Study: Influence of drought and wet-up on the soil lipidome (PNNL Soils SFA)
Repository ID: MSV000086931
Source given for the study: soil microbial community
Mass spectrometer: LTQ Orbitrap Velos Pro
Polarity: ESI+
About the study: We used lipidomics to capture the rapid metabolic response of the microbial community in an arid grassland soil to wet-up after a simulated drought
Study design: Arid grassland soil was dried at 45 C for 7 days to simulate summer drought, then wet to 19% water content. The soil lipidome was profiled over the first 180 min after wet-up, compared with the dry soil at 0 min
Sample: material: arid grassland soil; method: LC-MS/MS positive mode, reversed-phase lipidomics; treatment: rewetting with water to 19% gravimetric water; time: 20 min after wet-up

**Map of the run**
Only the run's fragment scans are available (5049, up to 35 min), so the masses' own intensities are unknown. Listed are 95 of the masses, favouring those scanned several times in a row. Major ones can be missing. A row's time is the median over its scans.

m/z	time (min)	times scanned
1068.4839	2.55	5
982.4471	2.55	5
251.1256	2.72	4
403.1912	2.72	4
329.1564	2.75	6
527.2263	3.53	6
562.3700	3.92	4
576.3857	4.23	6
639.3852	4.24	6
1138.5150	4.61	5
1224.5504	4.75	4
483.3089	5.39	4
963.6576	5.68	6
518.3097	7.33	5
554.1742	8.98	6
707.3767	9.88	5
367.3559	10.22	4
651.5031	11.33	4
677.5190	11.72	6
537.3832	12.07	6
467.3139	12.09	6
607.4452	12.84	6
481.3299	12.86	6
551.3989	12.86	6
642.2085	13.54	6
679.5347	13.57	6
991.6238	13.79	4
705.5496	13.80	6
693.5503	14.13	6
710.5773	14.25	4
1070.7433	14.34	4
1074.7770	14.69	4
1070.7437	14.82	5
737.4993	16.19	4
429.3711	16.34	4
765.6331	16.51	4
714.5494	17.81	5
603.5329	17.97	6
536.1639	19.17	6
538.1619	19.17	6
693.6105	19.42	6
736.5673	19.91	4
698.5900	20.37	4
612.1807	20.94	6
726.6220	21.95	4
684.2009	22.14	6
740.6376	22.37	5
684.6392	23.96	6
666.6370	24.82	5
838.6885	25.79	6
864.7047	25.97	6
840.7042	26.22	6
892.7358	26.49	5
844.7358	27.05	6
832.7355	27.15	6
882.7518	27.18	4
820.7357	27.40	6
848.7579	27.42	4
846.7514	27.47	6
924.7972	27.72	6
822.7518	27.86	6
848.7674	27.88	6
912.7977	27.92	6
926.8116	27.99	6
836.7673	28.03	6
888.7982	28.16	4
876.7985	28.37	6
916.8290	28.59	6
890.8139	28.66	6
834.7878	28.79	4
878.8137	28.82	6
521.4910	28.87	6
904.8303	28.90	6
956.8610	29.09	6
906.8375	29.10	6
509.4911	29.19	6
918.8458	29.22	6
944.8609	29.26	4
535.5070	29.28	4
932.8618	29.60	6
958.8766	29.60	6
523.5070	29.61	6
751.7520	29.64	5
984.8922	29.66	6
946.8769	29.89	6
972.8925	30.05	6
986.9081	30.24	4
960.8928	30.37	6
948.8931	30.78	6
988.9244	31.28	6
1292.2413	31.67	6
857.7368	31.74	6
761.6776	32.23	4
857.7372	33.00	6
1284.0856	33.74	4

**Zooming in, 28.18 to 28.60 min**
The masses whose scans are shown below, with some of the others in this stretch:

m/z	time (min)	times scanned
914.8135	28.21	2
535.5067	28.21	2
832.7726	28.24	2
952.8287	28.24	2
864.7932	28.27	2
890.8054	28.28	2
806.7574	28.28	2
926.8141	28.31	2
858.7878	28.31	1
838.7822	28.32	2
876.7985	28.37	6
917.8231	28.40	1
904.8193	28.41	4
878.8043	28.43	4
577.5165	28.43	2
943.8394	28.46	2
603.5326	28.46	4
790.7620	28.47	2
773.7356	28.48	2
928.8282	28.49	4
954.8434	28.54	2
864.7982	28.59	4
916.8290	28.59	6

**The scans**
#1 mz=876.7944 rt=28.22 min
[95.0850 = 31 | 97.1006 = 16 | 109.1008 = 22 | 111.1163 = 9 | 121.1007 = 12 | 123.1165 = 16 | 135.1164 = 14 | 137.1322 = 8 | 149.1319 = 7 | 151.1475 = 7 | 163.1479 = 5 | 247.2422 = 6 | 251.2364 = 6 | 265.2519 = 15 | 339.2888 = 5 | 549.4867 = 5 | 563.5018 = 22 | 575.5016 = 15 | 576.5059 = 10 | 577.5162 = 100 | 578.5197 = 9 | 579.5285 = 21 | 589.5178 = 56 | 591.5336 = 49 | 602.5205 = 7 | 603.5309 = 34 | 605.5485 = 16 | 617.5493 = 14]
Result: [M+NH4]+ of TG 52:2, C55H102O6 (rule-based lipid annotation). Only the total of carbons and double bonds is known.
Fragment ions:
- 617.5493 C40H73O4+
- 605.5485 C39H73O4+
- 603.5309 C39H71O4+
- 591.5336 C38H71O4+
- 589.5178 C38H69O4+
- 577.5162 C37H69O4+
- 575.5016 C37H67O4+
- 563.5018 C36H67O4+
- 549.4867 C35H65O4+
- 339.2888 C21H39O3+
- 265.2519 C18H33O+
- 251.2364 C17H31O+
- 247.2422 C18H31+
- 163.1479 C12H19+
- 151.1475 C11H19+
- 149.1319 C11H17+
- 137.1322 C10H17+
- 135.1164 C10H15+
- 123.1165 C9H15+
- 121.1007 C9H13+
- 111.1163 C8H15+
- 109.1008 C8H13+
- 97.1006 C7H13+
- 95.0850 C7H11+

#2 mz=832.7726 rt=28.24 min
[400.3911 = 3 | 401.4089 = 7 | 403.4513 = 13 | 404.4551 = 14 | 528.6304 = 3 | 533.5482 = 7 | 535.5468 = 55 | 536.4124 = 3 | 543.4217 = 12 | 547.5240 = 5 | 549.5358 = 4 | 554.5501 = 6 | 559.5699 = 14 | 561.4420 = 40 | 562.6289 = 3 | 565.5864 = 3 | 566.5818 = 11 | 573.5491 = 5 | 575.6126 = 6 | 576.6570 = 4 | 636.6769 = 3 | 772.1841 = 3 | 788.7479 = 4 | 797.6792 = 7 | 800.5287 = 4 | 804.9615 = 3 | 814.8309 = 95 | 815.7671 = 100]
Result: Tentative composition C53H102NO5+.

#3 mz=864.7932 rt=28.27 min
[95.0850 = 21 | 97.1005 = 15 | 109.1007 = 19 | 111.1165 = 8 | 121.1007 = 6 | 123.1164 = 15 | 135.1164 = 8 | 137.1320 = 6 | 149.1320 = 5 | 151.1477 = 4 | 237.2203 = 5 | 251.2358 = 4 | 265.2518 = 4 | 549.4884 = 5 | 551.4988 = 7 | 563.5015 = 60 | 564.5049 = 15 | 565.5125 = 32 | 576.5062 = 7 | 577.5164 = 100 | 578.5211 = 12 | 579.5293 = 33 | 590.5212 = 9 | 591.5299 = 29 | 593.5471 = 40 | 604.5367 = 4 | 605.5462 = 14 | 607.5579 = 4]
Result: Tentative composition C54H106NO6+.
Fragment ions:
- 605.5462 C39H73O4+
- 593.5471 C38H73O4+
- 577.5164 C37H69O4+
- 563.5015 C36H67O4+
- 549.4884 C35H65O4+
- 251.2358 C17H31O+
- 237.2203 C16H29O+
- 151.1477 C11H19+
- 149.1320 C11H17+
- 137.1320 C10H17+
- 135.1164 C10H15+
- 123.1164 C9H15+
- 121.1007 C9H13+
- 111.1165 C8H15+
- 109.1007 C8H13+
- 97.1005 C7H13+
- 95.0850 C7H11+

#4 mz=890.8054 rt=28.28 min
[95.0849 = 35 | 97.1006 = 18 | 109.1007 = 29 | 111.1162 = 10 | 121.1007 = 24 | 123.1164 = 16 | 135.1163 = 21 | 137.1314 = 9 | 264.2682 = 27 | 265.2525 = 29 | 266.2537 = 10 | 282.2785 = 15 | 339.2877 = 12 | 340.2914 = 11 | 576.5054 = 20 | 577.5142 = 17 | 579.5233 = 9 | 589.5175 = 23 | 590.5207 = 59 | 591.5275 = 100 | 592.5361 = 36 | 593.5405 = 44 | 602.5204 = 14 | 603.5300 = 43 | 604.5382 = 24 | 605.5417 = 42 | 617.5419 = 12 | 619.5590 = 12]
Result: Ion formula C56H106NO6+; adduct and structure open. What was isolated is the M+2 isotope of that ion.

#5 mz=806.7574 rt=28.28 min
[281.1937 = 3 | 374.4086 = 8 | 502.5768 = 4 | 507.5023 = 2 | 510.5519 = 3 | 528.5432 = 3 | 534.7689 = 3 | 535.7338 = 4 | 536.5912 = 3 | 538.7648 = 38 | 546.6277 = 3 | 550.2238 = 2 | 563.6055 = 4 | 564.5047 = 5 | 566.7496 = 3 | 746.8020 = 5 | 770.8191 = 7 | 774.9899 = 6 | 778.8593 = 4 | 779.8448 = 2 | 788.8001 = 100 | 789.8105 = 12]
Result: Tentative composition C51H100NO5+.

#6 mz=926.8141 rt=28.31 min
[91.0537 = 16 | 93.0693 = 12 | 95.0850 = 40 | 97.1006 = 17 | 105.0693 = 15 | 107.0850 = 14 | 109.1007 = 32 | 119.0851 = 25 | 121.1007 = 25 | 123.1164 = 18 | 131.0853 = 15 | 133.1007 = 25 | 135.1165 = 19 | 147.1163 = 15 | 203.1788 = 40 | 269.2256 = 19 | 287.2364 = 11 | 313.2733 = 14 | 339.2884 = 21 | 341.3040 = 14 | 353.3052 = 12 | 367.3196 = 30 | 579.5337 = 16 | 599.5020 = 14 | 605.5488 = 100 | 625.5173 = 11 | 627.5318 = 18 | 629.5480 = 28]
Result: [M+NH4]+ of TG 56:5, C59H104O6 (rule-based lipid annotation).
Fragment ions:
- 629.5480 C41H73O4+
- 627.5318 C41H71O4+
- 625.5173 C41H69O4+
- 605.5488 C39H73O4+
- 599.5020 C39H67O4+
- 579.5337 C37H71O4+
- 367.3196 C23H43O3+
- 353.3052 C22H41O3+
- 341.3040 C21H41O3+
- 339.2884 C21H39O3+
- 313.2733 C19H37O3+
- 287.2364 C20H31O+
- 269.2256 C20H29+
- 203.1788 C15H23+
- 147.1163 C11H15+
- 135.1165 C10H15+
- 133.1007 C10H13+
- 131.0853 C10H11+
- 123.1164 C9H15+
- 121.1007 C9H13+
- 119.0851 C9H11+
- 109.1007 C8H13+
- 107.0850 C8H11+
- 105.0693 C8H9+
- 97.1006 C7H13+
- 95.0850 C7H11+
- 93.0693 C7H9+
- 91.0537 C7H7+

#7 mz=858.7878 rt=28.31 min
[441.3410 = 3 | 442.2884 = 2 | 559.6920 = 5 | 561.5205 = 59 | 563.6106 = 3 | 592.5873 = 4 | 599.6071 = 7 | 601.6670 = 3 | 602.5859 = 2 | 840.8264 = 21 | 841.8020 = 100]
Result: Tentative composition C55H104NO5+. A better scan would help confirm this. Much of the strong signal is not assigned to this ion.

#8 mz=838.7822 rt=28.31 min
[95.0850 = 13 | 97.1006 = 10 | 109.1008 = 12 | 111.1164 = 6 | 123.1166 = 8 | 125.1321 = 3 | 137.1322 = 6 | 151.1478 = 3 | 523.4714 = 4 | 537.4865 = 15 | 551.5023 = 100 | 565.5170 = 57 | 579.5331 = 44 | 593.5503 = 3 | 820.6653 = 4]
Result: [M+NH4]+ of TG 49:0, C52H100O6 (rule-based lipid annotation). Only the total of carbons and double bonds is known.
Fragment ions:
- 579.5331 C37H71O4+
- 565.5170 C36H69O4+
- 551.5023 C35H67O4+
- 537.4865 C34H65O4+
- 137.1322 C10H17+
- 123.1166 C9H15+
- 111.1164 C8H15+
- 109.1008 C8H13+
- 97.1006 C7H13+
- 95.0850 C7H11+

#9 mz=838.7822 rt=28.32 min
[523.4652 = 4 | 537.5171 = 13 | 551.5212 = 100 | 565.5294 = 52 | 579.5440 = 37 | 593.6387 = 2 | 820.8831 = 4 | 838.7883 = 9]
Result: Tentative composition C52H104NO6+. A better scan would help confirm this.

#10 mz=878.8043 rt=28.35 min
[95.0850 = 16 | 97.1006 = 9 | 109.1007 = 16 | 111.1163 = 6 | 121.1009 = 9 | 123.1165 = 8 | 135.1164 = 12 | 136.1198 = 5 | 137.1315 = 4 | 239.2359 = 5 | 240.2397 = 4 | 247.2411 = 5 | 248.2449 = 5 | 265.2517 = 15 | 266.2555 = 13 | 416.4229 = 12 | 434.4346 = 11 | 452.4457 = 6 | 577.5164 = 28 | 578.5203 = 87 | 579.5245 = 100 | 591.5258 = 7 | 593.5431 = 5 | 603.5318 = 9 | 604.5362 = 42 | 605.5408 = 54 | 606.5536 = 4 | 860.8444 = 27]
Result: Tentative composition C55H106NO6+. What was isolated is the M+2 isotope of that ion.

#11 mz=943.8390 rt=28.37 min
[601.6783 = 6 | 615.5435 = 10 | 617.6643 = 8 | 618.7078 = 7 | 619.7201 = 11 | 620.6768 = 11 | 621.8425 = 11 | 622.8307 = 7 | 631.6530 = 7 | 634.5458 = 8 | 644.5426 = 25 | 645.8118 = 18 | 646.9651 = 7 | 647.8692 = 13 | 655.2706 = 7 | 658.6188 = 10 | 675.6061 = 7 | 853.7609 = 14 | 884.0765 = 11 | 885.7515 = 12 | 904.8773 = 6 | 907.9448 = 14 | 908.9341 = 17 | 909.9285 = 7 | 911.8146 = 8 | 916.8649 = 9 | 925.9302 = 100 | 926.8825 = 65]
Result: Ion formula C59H111N2O6+; adduct and structure open. This ion alone may not settle the call.

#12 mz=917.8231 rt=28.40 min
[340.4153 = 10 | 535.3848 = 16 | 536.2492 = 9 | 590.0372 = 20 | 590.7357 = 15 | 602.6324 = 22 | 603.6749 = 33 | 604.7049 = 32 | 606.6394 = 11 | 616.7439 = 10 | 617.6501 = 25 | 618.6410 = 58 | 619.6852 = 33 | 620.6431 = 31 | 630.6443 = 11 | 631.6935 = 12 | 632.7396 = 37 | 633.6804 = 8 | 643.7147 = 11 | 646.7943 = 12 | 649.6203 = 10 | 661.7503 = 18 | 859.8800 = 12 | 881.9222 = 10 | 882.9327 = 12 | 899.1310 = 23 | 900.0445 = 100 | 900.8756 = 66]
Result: Tentative composition C57H109N2O6+. This ion alone may not settle the call.

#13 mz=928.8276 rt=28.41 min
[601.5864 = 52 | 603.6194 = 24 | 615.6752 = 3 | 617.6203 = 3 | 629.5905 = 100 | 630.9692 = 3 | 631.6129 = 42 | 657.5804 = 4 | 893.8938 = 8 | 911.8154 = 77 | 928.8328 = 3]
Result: Tentative composition C59H110NO6+. A better scan would help confirm this.

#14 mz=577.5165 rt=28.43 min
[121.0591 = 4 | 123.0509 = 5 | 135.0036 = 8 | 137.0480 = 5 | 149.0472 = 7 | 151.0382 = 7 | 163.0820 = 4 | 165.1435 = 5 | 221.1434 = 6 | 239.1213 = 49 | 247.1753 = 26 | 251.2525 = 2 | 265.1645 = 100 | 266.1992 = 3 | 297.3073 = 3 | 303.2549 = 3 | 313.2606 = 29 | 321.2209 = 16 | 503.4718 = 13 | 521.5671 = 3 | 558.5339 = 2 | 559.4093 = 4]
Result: Ion formula C37H69O4+; adduct and structure open. A better scan would help confirm this.

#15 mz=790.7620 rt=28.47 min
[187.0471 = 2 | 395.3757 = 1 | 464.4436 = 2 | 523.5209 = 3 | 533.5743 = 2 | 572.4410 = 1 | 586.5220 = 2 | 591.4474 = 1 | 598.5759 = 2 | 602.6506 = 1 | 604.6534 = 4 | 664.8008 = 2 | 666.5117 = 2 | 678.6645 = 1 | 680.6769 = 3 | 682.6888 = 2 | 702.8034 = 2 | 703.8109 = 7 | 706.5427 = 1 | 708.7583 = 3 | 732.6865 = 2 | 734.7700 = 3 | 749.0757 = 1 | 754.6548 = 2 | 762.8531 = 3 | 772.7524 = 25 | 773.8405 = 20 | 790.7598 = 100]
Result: Tentatively the lipid Cer 51:2;O3 (C51H99NO4, [M+H]+).

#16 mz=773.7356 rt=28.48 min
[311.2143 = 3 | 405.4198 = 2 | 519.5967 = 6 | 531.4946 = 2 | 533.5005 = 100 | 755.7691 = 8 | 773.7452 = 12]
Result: Tentative composition C51H97O4+. This ion alone may not settle the call. Much of the strong signal is not assigned to this ion.

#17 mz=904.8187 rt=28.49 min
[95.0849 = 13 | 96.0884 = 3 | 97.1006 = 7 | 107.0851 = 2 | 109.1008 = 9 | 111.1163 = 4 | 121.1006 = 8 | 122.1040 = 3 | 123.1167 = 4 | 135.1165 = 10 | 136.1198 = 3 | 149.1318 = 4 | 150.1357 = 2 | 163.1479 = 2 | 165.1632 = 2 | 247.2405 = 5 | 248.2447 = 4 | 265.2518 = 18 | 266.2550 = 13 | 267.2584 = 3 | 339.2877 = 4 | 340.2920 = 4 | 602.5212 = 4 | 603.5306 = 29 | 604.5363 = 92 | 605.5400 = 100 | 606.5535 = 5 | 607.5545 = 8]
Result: Tentative composition C57H108NO6+. What was isolated is the M+2 isotope of that ion.

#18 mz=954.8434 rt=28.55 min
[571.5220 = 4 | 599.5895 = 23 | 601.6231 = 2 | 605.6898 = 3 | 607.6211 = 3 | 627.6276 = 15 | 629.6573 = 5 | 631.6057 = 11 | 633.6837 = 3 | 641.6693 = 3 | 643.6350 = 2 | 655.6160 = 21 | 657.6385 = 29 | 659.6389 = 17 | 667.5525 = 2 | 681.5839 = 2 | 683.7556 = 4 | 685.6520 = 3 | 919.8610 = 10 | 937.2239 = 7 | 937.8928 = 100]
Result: Tentative composition C61H112NO6+.

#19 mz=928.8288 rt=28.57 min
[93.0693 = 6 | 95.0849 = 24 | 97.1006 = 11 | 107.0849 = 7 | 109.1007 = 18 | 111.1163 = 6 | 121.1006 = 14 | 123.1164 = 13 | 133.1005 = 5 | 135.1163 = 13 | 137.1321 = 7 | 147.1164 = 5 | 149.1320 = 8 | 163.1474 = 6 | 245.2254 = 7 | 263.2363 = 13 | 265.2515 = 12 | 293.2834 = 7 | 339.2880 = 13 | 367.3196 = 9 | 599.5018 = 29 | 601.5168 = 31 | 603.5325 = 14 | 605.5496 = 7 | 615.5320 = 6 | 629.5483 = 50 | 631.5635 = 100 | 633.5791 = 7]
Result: [M+NH4]+ of TG 56:4, C59H106O6 (rule-based lipid annotation). Only the total of carbons and double bonds is known.
Fragment ions:
- 633.5791 C41H77O4+
- 631.5635 C41H75O4+
- 629.5483 C41H73O4+
- 615.5320 C40H71O4+
- 605.5496 C39H73O4+
- 603.5325 C39H71O4+
- 601.5168 C39H69O4+
- 599.5018 C39H67O4+
- 367.3196 C23H43O3+
- 339.2880 C21H39O3+
- 293.2834 C20H37O+
- 265.2515 C18H33O+
- 263.2363 C18H31O+
- 245.2254 C18H29+
- 163.1474 C12H19+
- 149.1320 C11H17+
- 147.1164 C11H15+
- 137.1321 C10H17+
- 135.1163 C10H15+
- 133.1005 C10H13+
- 123.1164 C9H15+
- 121.1006 C9H13+
- 111.1163 C8H15+
- 109.1007 C8H13+
- 107.0849 C8H11+
- 97.1006 C7H13+
- 95.0849 C7H11+
- 93.0693 C7H9+

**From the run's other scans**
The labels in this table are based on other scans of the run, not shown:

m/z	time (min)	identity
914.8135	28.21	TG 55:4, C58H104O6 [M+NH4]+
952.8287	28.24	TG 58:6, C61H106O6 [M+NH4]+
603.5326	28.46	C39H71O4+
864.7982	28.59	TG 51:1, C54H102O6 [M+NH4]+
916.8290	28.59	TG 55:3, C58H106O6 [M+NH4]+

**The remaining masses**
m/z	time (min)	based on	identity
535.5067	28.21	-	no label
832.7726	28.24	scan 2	tentatively C53H102NO5+
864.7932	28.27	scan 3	tentatively C54H106NO6+
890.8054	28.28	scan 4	perhaps an isotope peak of C56H106NO6+
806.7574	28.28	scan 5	tentatively C51H100NO5+
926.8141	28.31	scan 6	TG 56:5, C59H104O6 [M+NH4]+
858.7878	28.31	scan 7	tentatively C55H104NO5+ (the spectrum may be mixed)
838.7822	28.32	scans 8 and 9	TG 49:0, C52H100O6 [M+NH4]+
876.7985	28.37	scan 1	TG 52:2, C55H102O6 [M+NH4]+
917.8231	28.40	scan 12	tentatively C57H109N2O6+
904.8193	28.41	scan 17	perhaps an isotope peak of C57H108NO6+
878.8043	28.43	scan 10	perhaps an isotope peak of C55H106NO6+
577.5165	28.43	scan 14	probably C37H69O4+
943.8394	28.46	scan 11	probably C59H111N2O6+
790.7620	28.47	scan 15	tentatively Cer 51:2;O3, C51H99NO4 [M+H]+
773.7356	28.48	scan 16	tentatively C51H97O4+ (the spectrum may be mixed)
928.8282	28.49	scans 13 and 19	TG 56:4, C59H106O6 [M+NH4]+
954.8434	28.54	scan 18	tentatively C61H112NO6+